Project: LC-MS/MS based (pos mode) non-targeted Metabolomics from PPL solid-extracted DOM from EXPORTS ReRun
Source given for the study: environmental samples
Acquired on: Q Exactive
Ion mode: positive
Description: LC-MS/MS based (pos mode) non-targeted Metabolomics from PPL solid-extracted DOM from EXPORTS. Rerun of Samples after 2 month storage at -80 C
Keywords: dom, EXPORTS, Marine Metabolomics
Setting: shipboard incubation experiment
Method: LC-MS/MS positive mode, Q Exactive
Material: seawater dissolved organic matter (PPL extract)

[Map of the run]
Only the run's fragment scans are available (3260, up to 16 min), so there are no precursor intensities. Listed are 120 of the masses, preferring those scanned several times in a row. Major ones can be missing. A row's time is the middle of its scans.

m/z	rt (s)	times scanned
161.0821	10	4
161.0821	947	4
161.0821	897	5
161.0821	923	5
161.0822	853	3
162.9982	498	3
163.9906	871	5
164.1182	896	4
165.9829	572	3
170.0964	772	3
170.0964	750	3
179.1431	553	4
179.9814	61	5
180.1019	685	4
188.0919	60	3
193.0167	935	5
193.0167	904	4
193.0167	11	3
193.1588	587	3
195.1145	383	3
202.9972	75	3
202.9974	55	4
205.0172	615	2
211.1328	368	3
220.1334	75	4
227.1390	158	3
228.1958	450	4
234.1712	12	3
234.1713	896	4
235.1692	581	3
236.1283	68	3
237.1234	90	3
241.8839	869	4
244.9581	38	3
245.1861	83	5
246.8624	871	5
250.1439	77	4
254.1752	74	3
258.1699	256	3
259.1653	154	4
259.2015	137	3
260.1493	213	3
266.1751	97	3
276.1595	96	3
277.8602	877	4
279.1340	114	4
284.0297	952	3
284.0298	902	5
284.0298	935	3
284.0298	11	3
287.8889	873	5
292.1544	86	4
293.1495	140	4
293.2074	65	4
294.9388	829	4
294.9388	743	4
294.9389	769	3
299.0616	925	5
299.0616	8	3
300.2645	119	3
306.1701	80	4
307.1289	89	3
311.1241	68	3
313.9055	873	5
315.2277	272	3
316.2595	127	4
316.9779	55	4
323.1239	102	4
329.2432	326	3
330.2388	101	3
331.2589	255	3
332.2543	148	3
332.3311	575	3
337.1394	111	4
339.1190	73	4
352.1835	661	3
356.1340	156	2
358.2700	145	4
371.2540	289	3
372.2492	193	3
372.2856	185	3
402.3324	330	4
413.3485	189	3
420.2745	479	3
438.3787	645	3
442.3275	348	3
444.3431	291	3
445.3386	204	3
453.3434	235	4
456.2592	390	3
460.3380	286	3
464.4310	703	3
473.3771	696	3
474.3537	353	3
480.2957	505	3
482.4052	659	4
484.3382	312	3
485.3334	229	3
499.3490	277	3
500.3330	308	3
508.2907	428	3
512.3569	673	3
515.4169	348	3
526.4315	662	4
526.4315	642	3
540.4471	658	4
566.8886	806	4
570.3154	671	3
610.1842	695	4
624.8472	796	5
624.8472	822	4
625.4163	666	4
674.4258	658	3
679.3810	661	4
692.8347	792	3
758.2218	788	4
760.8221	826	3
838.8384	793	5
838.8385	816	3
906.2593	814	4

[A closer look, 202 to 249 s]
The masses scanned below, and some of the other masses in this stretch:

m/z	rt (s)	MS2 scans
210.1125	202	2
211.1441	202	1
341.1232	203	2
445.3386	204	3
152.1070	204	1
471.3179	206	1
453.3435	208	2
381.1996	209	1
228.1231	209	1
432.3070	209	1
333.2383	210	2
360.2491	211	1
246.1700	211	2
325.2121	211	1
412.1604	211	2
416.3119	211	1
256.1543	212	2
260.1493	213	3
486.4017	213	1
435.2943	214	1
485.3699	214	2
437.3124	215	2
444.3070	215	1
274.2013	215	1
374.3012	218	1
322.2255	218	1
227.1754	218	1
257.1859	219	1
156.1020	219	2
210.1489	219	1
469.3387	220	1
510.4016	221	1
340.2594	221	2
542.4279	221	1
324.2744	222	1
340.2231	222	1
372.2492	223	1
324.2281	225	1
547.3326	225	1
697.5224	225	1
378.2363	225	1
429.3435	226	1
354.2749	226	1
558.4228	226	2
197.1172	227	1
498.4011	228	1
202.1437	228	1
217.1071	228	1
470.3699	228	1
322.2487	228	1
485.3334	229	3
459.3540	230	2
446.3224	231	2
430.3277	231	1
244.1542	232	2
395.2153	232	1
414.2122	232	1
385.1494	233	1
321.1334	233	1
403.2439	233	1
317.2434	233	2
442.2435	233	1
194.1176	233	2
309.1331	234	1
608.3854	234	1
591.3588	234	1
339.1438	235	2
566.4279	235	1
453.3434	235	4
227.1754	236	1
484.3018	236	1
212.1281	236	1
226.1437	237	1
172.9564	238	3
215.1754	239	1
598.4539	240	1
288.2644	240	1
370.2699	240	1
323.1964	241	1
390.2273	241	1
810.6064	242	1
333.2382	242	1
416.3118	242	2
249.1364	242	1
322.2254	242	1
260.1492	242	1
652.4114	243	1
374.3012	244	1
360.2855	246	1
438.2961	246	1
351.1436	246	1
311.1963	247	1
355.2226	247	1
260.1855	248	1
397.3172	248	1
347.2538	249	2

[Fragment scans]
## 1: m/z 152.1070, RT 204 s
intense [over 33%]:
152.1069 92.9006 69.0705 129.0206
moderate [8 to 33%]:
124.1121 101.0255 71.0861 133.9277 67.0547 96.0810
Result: C9H14NO+; most likely C9H13NO as [M+H]+. No structure assigned.

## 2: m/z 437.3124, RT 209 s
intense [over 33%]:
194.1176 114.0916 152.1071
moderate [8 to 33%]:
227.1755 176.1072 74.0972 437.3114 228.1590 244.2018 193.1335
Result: C23H41N4O4+; most likely C23H40N4O4 as [M+H]+. No structure assigned.
Peak assignments:
- 437.3114: C23H41N4O4+ precursor
- 244.2018: C12H26N3O2+
- 227.1755: C12H23N2O2+
- 194.1176: C11H16NO2+
- 193.1335: C11H17N2O+
- 176.1072: C11H14NO+
- 152.1071: C9H14NO+
- 114.0916: C6H12NO+
- 74.0972: C4H12N+

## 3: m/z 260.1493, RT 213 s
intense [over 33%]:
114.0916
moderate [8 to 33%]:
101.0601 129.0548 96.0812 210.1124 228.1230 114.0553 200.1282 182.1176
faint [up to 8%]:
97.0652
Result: C12H22NO5+; most likely C12H21NO5 as [M+H]+. No structure assigned. Class: Fatty Acyls.
Peak assignments:
- 228.1230: C11H18NO4+ (CH4O lost)
- 210.1124: C11H16NO3+
- 200.1282: C10H18NO3+ (C2H4O2 lost)
- 182.1176: C10H16NO2+ (C2H6O3 lost)
- 129.0548: C6H9O3+
- 114.0916: C6H12NO+
- 114.0553: C5H8NO2+
- 101.0601: C5H9O2+
- 97.0652: C6H9O+
- 96.0812: C6H10N+

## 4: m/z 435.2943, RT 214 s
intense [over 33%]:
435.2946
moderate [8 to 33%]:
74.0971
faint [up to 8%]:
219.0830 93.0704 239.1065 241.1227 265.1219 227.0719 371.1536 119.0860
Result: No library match. Formula: undetermined. Small ions: 119.0860 C9H11+, 93.0704 C7H9+, 74.0971 C4H12N+.

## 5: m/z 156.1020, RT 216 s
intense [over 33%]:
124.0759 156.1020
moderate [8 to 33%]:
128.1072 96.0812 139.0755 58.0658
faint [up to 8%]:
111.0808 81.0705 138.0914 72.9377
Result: Ion formula C8H14NO2+; adduct and structure open.
Peak assignments:
- 156.1020: C8H14NO2+ precursor
- 139.0755: C8H11O2+ (NH3 lost)
- 138.0914: C8H12NO+ (H2O lost)
- 128.1072: C7H14NO+ (CO lost)
- 124.0759: C7H10NO+ (CH4O lost)
- 111.0808: C7H11O+ (CH3NO lost)
- 96.0812: C6H10N+ (C2H4O2 lost)
- 81.0705: C6H9+ (C2H5NO2 lost)
- 58.0658: C3H8N+ (C5H6O2 lost)

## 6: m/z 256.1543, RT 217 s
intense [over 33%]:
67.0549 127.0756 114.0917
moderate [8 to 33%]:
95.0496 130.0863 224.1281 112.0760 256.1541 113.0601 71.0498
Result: Ion formula C13H22NO4+; adduct and structure open.
Peak assignments:
- 256.1541: C13H22NO4+ precursor
- 224.1281: C12H18NO3+ (CH4O lost)
- 130.0863: C6H12NO2+
- 127.0756: C7H11O2+
- 114.0917: C6H12NO+
- 113.0601: C6H9O2+
- 112.0760: C6H10NO+
- 95.0496: C6H7O+
- 71.0498: C4H7O+
- 67.0549: C5H7+

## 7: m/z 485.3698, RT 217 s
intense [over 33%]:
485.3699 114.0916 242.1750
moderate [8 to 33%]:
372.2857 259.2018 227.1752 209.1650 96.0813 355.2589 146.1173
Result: C25H49N4O5+; most likely C25H48N4O5 as [M+H]+. No structure assigned. Class: Carboxylic acids and derivatives.
Peak assignments:
- 485.3699: C25H49N4O5+ precursor
- 372.2857: C19H38N3O4+
- 259.2018: C13H27N2O3+
- 242.1750: C13H24NO3+
- 227.1752: C12H23N2O2+
- 209.1650: C12H21N2O+
- 146.1173: C7H16NO2+
- 114.0916: C6H12NO+
- 96.0813: C6H10N+
Candidates for C25H48N4O5 [M+H]+, with the chance of each:
- COC(=O)CCCCCNC(=O)CCCCCNC(=O)CCCCCNC(=O)CCCCCN (in silico) 21%
- something else 79%

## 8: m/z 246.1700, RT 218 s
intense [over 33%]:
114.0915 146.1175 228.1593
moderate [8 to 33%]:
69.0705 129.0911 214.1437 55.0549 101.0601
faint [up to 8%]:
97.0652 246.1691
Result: Ion formula C12H24NO4+; adduct and structure open.
Peak assignments:
- 246.1691: C12H24NO4+ precursor
- 228.1593: C12H22NO3+ (H2O lost)
- 214.1437: C11H20NO3+ (CH4O lost)
- 146.1175: C7H16NO2+
- 129.0911: C7H13O2+
- 114.0915: C6H12NO+
- 101.0601: C5H9O2+
- 97.0652: C6H9O+
- 69.0705: C5H9+
- 55.0549: C4H7+

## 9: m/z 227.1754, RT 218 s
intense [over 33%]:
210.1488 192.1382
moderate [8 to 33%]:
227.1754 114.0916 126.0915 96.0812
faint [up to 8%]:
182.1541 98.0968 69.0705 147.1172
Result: Ion formula C12H23N2O2+; adduct and structure open. May be an in-source fragment.
Peak assignments:
- 227.1754: C12H23N2O2+ precursor
- 210.1488: C12H20NO2+ (NH3 lost)
- 192.1382: C12H18NO+ (H2O + NH3 lost)
- 182.1541: C11H20NO+ (CH3NO lost)
- 126.0915: C7H12NO+
- 114.0916: C6H12NO+
- 98.0968: C6H12N+
- 96.0812: C6H10N+

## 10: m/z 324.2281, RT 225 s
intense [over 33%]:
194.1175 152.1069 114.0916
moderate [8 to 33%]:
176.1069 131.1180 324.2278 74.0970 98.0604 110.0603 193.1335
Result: C17H30N3O3+; most likely C17H29N3O3 as [M+H]+. No structure assigned.
Peak assignments:
- 324.2278: C17H30N3O3+ precursor
- 194.1175: C11H16NO2+
- 193.1335: C11H17N2O+
- 176.1069: C11H14NO+
- 152.1069: C9H14NO+
- 131.1180: C6H15N2O+
- 114.0916: C6H12NO+
- 110.0603: C6H8NO+
- 98.0604: C5H8NO+
- 74.0970: C4H12N+

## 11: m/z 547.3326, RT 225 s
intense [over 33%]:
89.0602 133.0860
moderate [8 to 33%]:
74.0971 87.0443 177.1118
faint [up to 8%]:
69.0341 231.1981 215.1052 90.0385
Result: Likely dodecaethylene glycol, OCCOCCOCCOCCOCCOCCOCCOCCOCCOCCOCCOCCO (C24H50O13, [M+H]+). Class: Organooxygen compounds.
Peak assignments:
- 177.1118: C8H17O4+ (*CCOCCOCCOCCO)
- 133.0860: C6H13O3+ (*CCOCCOCCO)
- 89.0602: C4H9O2+ (*CCOCCO)
- 87.0443: C4H7O2+
- 69.0341: C4H5O+
Candidates for C24H50O13 [M+H]+, with the chance of each:
- dodecaethylene glycol, OCCOCCOCCOCCOCCOCCOCCOCCOCCOCCOCCOCCO 81%
- something else 19%

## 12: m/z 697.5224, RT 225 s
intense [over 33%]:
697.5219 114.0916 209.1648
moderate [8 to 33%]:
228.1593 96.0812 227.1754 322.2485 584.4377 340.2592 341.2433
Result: Likely NCCCCCC(=O)NCCCCCC(=O)NCCCCCC(=O)NCCCCCC(=O)NCCCCCC(=O)NCCCCCC(=O)O (C36H68N6O7, [M+H]+).
Peak assignments:
- 697.5219: C36H69N6O7+ precursor
- 341.2433: C16H31N5O3+•
- 340.2592: C16H32N6O2+•
- 322.2485: C16H30N6O+•
- 228.1593: C12H22NO3+ (*CCCCCC(=O)NCCCCCC(=O)O)
- 227.1754: C12H23N2O2+ (*C(=O)CCCCCNC(=O)CCCCCN)
- 209.1648: C12H21N2O+
- 114.0916: C6H12NO+ (*C(=O)CCCCCN)
- 96.0812: C6H10N+
Candidates for C36H68N6O7 [M+H]+, with the chance of each:
- NCCCCCC(=O)NCCCCCC(=O)NCCCCCC(=O)NCCCCCC(=O)NCCCCCC(=O)NCCCCCC(=O)O 79%
- something else 21%

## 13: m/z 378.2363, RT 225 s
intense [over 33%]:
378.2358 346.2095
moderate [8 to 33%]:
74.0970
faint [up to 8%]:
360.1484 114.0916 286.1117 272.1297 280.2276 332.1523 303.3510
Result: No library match. Formula: undetermined. Small ions: 114.0916 C6H12NO+, 74.0970 C4H12N+.

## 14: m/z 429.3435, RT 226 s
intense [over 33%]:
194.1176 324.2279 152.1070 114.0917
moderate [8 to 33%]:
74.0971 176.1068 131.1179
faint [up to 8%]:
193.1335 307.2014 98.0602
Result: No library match. Formula: undetermined. Small ions: 152.1070 C9H14NO+, 131.1179 C6H15N2O+, 114.0917 C6H12NO+, 74.0971 C4H12N+.

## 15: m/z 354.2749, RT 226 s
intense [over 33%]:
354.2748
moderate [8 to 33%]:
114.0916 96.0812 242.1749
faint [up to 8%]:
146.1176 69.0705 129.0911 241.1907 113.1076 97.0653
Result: Tentative composition C19H36N3O3+.
Peak assignments:
- 354.2748: C19H36N3O3+ precursor
- 242.1749: C13H24NO3+
- 146.1176: C7H16NO2+
- 129.0911: C7H13O2+
- 114.0916: C6H12NO+
- 113.1076: C6H13N2+
- 96.0812: C6H10N+
- 69.0705: C5H9+

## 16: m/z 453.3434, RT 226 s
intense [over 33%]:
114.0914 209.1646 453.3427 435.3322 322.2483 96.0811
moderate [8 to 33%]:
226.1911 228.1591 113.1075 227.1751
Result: Ion formula C24H45N4O4+; adduct and structure open. Class: Lactams.
Peak assignments:
- 453.3427: C24H45N4O4+ precursor
- 227.1751: C12H23N2O2+
- 226.1911: C12H24N3O+
- 209.1646: C12H21N2O+
- 114.0914: C6H12NO+
- 113.1075: C6H13N2+
- 96.0811: C6H10N+

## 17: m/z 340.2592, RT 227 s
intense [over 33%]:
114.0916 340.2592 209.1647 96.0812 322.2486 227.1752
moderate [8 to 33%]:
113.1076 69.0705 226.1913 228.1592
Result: Likely O=C1CCCCCNC(=O)CCCCCNC(=O)CCCCCN1 (C18H33N3O3, [M+H]+). Class: Lactams.
Peak assignments:
- 340.2592: C18H34N3O3+ precursor
- 228.1592: C12H22NO3+
- 227.1752: C12H23N2O2+
- 226.1913: C12H24N3O+
- 209.1647: C12H21N2O+
- 114.0916: C6H12NO+
- 113.1076: C6H13N2+
- 96.0812: C6H10N+
- 69.0705: C5H9+
Candidates for C18H33N3O3 [M+H]+, with the chance of each:
- O=C1CCCCCNC(=O)CCCCCNC(=O)CCCCCN1 75%
- something else 25%

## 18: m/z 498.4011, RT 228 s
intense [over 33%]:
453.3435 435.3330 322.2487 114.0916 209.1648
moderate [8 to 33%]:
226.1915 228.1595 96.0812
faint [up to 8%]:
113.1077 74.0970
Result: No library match. Formula: undetermined. Precursor loses C2H7N to 453.3435. Small ions: 114.0916 C6H12NO+, 113.1077 C6H13N2+, 96.0812 C6H10N+, 74.0970 C4H12N+.

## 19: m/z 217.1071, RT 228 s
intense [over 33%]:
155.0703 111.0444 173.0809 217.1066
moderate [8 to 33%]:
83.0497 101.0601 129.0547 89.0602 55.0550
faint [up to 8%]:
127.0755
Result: [M+H]+ of C10H16O5; best candidate, uncertain: Lactone G (AA-DEG), O=C1CCCCC(=O)OCCOCCO1.
Peak assignments:
- 217.1066: C10H17O5+ precursor
- 173.0809: C8H13O4+ (C2H4O lost)
- 155.0703: C8H11O3+ (C2H6O2 lost)
- 129.0547: C6H9O3+ (C4H8O2 lost)
- 127.0755: C7H11O2+ (C3H6O3 lost)
- 111.0444: C6H7O2+
- 101.0601: C5H9O2+
- 89.0602: C4H9O2+
- 83.0497: C5H7O+
- 55.0550: C4H7+
Candidates for C10H16O5 [M+H]+, with the chance of each:
- Lactone G (AA-DEG), O=C1CCCCC(=O)OCCOCCO1 52%
- something else 48%

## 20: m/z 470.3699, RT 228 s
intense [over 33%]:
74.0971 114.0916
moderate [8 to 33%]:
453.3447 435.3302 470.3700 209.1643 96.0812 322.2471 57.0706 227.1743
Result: C24H48N5O4+; most likely C24H47N5O4 as [M+H]+. No structure assigned. This scan alone may not settle the call.
Peak assignments:
- 470.3700: C24H48N5O4+ precursor
- 453.3447: C24H45N4O4+ (NH3 lost)
- 209.1643: C10H19N5+•
- 114.0916: C6H12NO+
- 96.0812: C6H10N+
- 74.0971: C4H12N+
- 57.0706: C4H9+
Candidates for C24H47N5O4 [M+H]+, with the chance of each:
- NCCCCCC(=O)NCCCCCC(=O)NCCCCCC(=O)NCCCCCC(N)=O (in silico) 11%
- something else 89%

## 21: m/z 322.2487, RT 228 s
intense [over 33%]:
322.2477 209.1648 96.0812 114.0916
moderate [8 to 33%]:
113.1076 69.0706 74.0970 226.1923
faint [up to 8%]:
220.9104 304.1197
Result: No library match. Formula candidates: C18H32N3O2+ 0.66. Assuming C18H32N3O2+: fragments: 226.1923 C12H24N3O+, 209.1648 C12H21N2O+, 114.0916 C6H12NO+, 113.1076 C6H13N2+, 96.0812 C6H10N+, 74.0970 C4H12N+, 69.0706 C5H9+.

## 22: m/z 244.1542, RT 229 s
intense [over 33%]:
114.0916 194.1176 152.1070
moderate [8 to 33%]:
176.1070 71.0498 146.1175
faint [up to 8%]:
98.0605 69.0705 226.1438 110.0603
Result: Ion formula C12H22NO4+; adduct and structure open. Class: Fatty Acyls.
Peak assignments:
- 226.1438: C12H20NO3+ (H2O lost)
- 194.1176: C11H16NO2+
- 176.1070: C11H14NO+
- 152.1070: C9H14NO+ (C3H8O3 lost)
- 146.1175: C7H16NO2+ (C5H6O2 lost)
- 114.0916: C6H12NO+
- 110.0603: C6H8NO+
- 98.0605: C5H8NO+
- 71.0498: C4H7O+
- 69.0705: C5H9+

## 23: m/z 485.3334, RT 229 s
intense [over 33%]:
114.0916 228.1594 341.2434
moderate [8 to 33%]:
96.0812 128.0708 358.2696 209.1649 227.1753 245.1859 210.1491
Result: C24H45N4O6+; most likely C24H44N4O6 as [M+H]+. No structure assigned. Class: Fatty Acyls.
Peak assignments:
- 245.1859: C12H25N2O3+
- 228.1594: C12H22NO3+
- 227.1753: C12H23N2O2+
- 210.1491: C12H20NO2+
- 209.1649: C12H21N2O+
- 128.0708: C6H10NO2+
- 114.0916: C6H12NO+
- 96.0812: C6H10N+
Candidates for C24H44N4O6 [M+H]+, with the chance of each:
- NC(=O)CCCCC(=O)NCCCCCC(=O)NCCCCCC(=O)NCCCCCC(=O)O (in silico) 10%
- something else 90%

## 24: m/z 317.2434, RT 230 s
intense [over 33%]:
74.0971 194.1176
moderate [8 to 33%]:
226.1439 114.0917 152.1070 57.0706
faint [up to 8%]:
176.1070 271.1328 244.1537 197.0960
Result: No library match. Formula candidates: C16H33N2O4+ 0.18. Small ions: 114.0917 C6H12NO+, 74.0971 C4H12N+.

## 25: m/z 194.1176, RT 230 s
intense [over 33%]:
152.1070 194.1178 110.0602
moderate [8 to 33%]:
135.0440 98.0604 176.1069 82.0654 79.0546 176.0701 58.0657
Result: Ion formula C11H16NO2+; adduct and structure open.
Peak assignments:
- 194.1178: C11H16NO2+ precursor
- 176.1069: C11H14NO+ (H2O lost)
- 152.1070: C9H14NO+ (C2H2O lost)
- 135.0440: C8H7O2+ (C3H9N lost)
- 110.0602: C6H8NO+ (C5H8O lost)
- 98.0604: C5H8NO+ (C6H8O lost)
- 82.0654: C5H8N+
- 79.0546: C6H7+
- 58.0657: C3H8N+

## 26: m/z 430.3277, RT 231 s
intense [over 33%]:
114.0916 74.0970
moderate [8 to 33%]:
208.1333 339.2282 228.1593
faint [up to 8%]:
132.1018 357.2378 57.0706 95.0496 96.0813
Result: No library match. Formula candidates: C22H44N3O5+ 0.25. Small ions: 132.1018 C6H14NO2+, 114.0916 C6H12NO+, 96.0813 C6H10N+, 95.0496 C6H7O+, 74.0970 C4H12N+.

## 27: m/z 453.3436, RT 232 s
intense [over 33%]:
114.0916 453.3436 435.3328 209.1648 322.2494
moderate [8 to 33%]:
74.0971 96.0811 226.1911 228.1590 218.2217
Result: Ion formula C24H45N4O4+; adduct and structure open. Class: Lactams.
Peak assignments:
- 453.3436: C24H45N4O4+ precursor
- 322.2494: C18H32N3O2+
- 226.1911: C12H24N3O+
- 209.1648: C12H21N2O+
- 114.0916: C6H12NO+
- 96.0811: C6H10N+
- 74.0971: C4H12N+

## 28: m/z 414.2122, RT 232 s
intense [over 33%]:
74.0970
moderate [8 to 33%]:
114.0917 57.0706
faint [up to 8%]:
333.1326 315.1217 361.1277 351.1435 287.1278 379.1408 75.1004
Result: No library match. Formula: undetermined. Small ions: 114.0917 C6H12NO+, 74.0970 C4H12N+.

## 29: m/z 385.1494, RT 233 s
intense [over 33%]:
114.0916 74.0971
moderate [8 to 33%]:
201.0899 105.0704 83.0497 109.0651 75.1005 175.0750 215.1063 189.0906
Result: Ion formula C18H25O9+; adduct and structure open. This scan alone may not settle the call. Some main peaks are unassigned, so the spectrum may be mixed.

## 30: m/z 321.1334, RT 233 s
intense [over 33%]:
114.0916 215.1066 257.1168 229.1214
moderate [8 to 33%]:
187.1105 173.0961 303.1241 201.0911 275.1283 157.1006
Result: C17H21O6+; most likely C17H20O6 as [M+H]+. No structure assigned.
Peak assignments:
- 303.1241: C17H19O5+ (H2O lost)
- 275.1283: C16H19O4+ (CH2O2 lost)
- 215.1066: C14H15O2+
- 201.0911: C13H13O2+
- 173.0961: C12H13O+
- 157.1006: C12H13+

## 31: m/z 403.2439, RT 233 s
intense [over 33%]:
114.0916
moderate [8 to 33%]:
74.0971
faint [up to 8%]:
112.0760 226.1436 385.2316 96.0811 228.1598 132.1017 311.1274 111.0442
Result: Tentative composition C19H35N2O7+.
Peak assignments:
- 228.1598: C12H22NO3+
- 226.1436: C12H20NO3+
- 132.1017: C6H14NO2+
- 114.0916: C6H12NO+
- 112.0760: C6H10NO+
- 96.0811: C6H10N+
- 74.0971: C4H12N+

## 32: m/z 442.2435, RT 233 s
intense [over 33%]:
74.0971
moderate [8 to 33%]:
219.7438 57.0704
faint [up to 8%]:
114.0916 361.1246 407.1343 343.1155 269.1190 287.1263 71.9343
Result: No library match. Formula candidates: C22H36NO8+ 0.59. Small ions: 114.0916 C6H12NO+, 74.0971 C4H12N+, 57.0704 C4H9+.

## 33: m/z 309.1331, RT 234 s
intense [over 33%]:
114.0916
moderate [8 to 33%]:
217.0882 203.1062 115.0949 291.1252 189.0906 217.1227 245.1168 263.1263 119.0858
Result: Ion formula C16H21O6+; adduct and structure open. Another ion of the same compound would help confirm this. Some main peaks are unassigned, so the spectrum may be mixed.

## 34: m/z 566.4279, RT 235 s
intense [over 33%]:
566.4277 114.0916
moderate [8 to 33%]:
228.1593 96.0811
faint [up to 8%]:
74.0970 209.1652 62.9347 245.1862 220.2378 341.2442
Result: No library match. Formula: undetermined. Small ions: 114.0916 C6H12NO+, 96.0811 C6H10N+, 74.0970 C4H12N+.

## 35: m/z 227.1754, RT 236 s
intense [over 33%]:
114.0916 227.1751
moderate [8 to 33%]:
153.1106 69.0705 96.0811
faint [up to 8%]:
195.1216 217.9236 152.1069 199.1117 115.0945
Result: Ion formula C12H23N2O2+; adduct and structure open. This scan alone may not settle the call.
Peak assignments:
- 227.1751: C12H23N2O2+ precursor
- 152.1069: C9H14NO+ (C3H9NO lost)
- 114.0916: C6H12NO+
- 96.0811: C6H10N+
- 69.0705: C5H9+

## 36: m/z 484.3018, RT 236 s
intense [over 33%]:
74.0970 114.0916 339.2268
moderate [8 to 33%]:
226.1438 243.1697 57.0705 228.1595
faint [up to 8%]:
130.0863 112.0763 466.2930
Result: Tentative composition C24H42N3O7+.
Peak assignments:
- 466.2930: C24H40N3O6+ (H2O lost)
- 228.1595: C12H22NO3+
- 226.1438: C12H20NO3+
- 130.0863: C6H12NO2+
- 114.0916: C6H12NO+
- 112.0763: C6H10NO+
- 74.0970: C4H12N+
- 57.0705: C4H9+

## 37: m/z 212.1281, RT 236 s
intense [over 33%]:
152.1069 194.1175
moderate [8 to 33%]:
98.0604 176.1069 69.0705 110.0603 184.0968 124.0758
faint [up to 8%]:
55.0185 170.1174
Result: C11H18NO3+; most likely C11H17NO3 as [M+H]+. No structure assigned.
Peak assignments:
- 194.1175: C11H16NO2+ (H2O lost)
- 184.0968: C9H14NO3+ (C2H4 lost)
- 176.1069: C11H14NO+ (2 H2O lost)
- 170.1174: C9H16NO2+ (C2H2O lost)
- 152.1069: C9H14NO+ (C2H4O2 lost)
- 124.0758: C7H10NO+ (C4H8O2 lost)
- 110.0603: C6H8NO+
- 98.0604: C5H8NO+
- 69.0705: C5H9+
- 55.0185: C3H3O+
Candidates for C11H17NO3 [M+H]+, with the chance of each:
- 6-(pent-4-ynoylamino)hexanoic acid, C#CCCC(=O)NCCCCCC(=O)O 18%
- something else 82%

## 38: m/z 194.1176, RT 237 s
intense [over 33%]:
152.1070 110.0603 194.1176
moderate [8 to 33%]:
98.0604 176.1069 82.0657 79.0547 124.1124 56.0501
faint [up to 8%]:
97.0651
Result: Ion formula C11H16NO2+; adduct and structure open.
Peak assignments:
- 194.1176: C11H16NO2+ precursor
- 176.1069: C11H14NO+ (H2O lost)
- 152.1070: C9H14NO+ (C2H2O lost)
- 124.1124: C8H14N+ (C3H2O2 lost)
- 110.0603: C6H8NO+ (C5H8O lost)
- 98.0604: C5H8NO+ (C6H8O lost)
- 97.0651: C6H9O+ (C5H7NO lost)
- 82.0657: C5H8N+
- 79.0547: C6H7+
- 56.0501: C3H6N+

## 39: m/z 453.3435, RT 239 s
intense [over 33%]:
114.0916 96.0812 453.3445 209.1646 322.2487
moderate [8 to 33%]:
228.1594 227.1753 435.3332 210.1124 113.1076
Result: Ion formula C24H45N4O4+; adduct and structure open. Class: Lactams.
Peak assignments:
- 453.3445: C24H45N4O4+ precursor
- 435.3332: C24H43N4O3+ (H2O lost)
- 228.1594: C12H22NO3+
- 227.1753: C12H23N2O2+
- 210.1124: C11H16NO3+
- 209.1646: C12H21N2O+
- 114.0916: C6H12NO+
- 113.1076: C6H13N2+
- 96.0812: C6H10N+

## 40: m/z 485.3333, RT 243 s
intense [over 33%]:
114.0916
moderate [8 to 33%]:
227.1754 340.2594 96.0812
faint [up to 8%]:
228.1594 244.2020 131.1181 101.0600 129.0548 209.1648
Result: C24H45N4O6+; most likely C24H44N4O6 as [M+H]+. No structure assigned. Class: Carboxylic acids and derivatives.
Peak assignments:
- 340.2594: C18H34N3O3+
- 244.2020: C12H26N3O2+
- 228.1594: C12H22NO3+
- 227.1754: C12H23N2O2+
- 209.1648: C12H21N2O+
- 131.1181: C6H15N2O+
- 129.0548: C6H9O3+
- 114.0916: C6H12NO+
- 101.0600: C5H9O2+
- 96.0812: C6H10N+

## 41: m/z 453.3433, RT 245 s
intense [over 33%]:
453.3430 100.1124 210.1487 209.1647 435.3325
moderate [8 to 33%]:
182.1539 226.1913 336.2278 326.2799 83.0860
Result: Ion formula C24H45N4O4+; adduct and structure open. Class: Lactams.
Peak assignments:
- 453.3430: C24H45N4O4+ precursor
- 226.1913: C12H24N3O+
- 210.1487: C12H20NO2+
- 209.1647: C12H21N2O+
- 182.1539: C11H20NO+
- 100.1124: C6H14N+
- 83.0860: C6H11+

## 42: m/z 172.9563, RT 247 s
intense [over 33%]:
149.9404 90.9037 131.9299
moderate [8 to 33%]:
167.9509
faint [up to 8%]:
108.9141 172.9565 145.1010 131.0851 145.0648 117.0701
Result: Likely inorganic or metal-containing ion.

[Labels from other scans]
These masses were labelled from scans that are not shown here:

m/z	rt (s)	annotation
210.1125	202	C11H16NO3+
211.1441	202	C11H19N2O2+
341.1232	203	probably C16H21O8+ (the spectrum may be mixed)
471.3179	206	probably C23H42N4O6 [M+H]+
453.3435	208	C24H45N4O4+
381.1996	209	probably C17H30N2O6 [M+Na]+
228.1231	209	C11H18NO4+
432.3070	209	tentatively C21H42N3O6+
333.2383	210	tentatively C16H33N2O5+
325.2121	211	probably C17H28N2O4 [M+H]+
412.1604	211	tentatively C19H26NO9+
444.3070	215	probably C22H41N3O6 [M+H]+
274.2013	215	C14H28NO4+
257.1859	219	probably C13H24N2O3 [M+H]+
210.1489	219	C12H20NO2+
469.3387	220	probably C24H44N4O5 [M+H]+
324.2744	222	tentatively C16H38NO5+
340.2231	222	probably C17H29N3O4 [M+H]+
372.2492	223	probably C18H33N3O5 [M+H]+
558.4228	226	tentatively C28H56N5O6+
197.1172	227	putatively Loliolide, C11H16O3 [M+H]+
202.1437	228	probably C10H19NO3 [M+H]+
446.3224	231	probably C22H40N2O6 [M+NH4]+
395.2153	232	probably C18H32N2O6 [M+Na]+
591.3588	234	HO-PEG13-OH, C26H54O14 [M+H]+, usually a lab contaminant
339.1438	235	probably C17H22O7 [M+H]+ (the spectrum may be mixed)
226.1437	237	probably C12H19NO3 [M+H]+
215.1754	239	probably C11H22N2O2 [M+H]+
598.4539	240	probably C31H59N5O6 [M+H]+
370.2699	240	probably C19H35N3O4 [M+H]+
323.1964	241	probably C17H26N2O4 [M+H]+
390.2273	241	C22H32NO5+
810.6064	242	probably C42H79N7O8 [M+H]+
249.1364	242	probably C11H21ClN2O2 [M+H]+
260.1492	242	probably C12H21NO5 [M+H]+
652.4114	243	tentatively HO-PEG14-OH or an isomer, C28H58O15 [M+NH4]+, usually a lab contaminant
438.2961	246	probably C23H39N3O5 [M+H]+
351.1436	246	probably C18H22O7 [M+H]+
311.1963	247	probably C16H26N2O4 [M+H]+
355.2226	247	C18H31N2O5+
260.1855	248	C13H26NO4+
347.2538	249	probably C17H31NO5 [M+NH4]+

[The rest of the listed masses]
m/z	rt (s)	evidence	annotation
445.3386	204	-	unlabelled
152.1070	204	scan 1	probably C9H13NO [M+H]+
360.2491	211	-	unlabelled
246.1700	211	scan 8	C12H24NO4+
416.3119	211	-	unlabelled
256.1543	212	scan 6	C13H22NO4+
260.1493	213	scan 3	probably C12H21NO5 [M+H]+
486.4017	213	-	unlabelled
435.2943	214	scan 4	unlabelled
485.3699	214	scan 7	probably C25H48N4O5 [M+H]+
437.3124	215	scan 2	probably C23H40N4O4 [M+H]+
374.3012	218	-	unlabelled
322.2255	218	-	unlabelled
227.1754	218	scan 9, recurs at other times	C12H23N2O2+ (perhaps background, or a peak's tail)
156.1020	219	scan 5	C8H14NO2+
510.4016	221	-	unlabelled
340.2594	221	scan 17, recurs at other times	likely O=C1CCCCCNC(=O)CCCCCNC(=O)CCCCCN1, C18H33N3O3 [M+H]+, usually a lab contaminant (perhaps background, or a peak's tail)
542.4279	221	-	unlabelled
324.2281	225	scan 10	probably C17H29N3O3 [M+H]+
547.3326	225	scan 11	likely dodecaethylene glycol, C24H50O13 [M+H]+, usually a lab contaminant
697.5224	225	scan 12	likely NCCCCCC(=O)NCCCCCC(=O)NCCCCCC(=O)NCCCCCC(=O)NCCCCCC(=O)NCCCCCC(=O)O, C36H68N6O7 [M+H]+, usually a lab contaminant
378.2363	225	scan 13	unlabelled
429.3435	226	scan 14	unlabelled
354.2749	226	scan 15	tentatively C19H36N3O3+
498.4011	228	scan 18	unlabelled
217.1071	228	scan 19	tentatively Lactone G (AA-DEG), C10H16O5 [M+H]+, usually a lab contaminant
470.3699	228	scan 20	probably C24H47N5O4 [M+H]+
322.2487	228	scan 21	unlabelled
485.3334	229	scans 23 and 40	probably C24H44N4O6 [M+H]+
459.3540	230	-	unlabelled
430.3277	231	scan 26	unlabelled
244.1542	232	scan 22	C12H22NO4+
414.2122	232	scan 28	unlabelled
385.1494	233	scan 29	probably C18H25O9+ (the spectrum may be mixed)
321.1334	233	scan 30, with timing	probably [M+H-H2O]+ of the molecule that gives 339.1438 (C17H22O7)
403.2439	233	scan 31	tentatively C19H35N2O7+
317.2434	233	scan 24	unlabelled
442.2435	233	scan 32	unlabelled
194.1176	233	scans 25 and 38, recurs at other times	C11H16NO2+ (perhaps background, or a peak's tail)
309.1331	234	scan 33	probably C16H21O6+ (the spectrum may be mixed)
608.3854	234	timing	probably [M+NH4]+ of the molecule that gives 591.3588 (HO-PEG13-OH), usually a lab contaminant
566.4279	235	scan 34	unlabelled
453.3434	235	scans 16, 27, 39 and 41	C24H45N4O4+
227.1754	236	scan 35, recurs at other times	probably C12H23N2O2+ (perhaps background, or a peak's tail)
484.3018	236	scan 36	tentatively C24H42N3O7+
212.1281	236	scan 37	probably C11H17NO3 [M+H]+
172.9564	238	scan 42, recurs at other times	probably an inorganic or metal-containing ion (perhaps background, or a peak's tail)
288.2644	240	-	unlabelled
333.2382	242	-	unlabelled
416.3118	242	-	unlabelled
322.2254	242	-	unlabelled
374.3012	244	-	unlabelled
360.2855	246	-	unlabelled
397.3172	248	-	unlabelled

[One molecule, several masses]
- At 234 s, 2 masses probably come from one molecule, HO-PEG13-OH (C26H54O14), usually a lab contaminant: 591.3588 [M+H]+ and 608.3854 [M+NH4]+.
- At 235 s, 2 masses probably come from one molecule, C17H22O7: 339.1438 [M+H]+ and 321.1334 [M+H-H2O]+.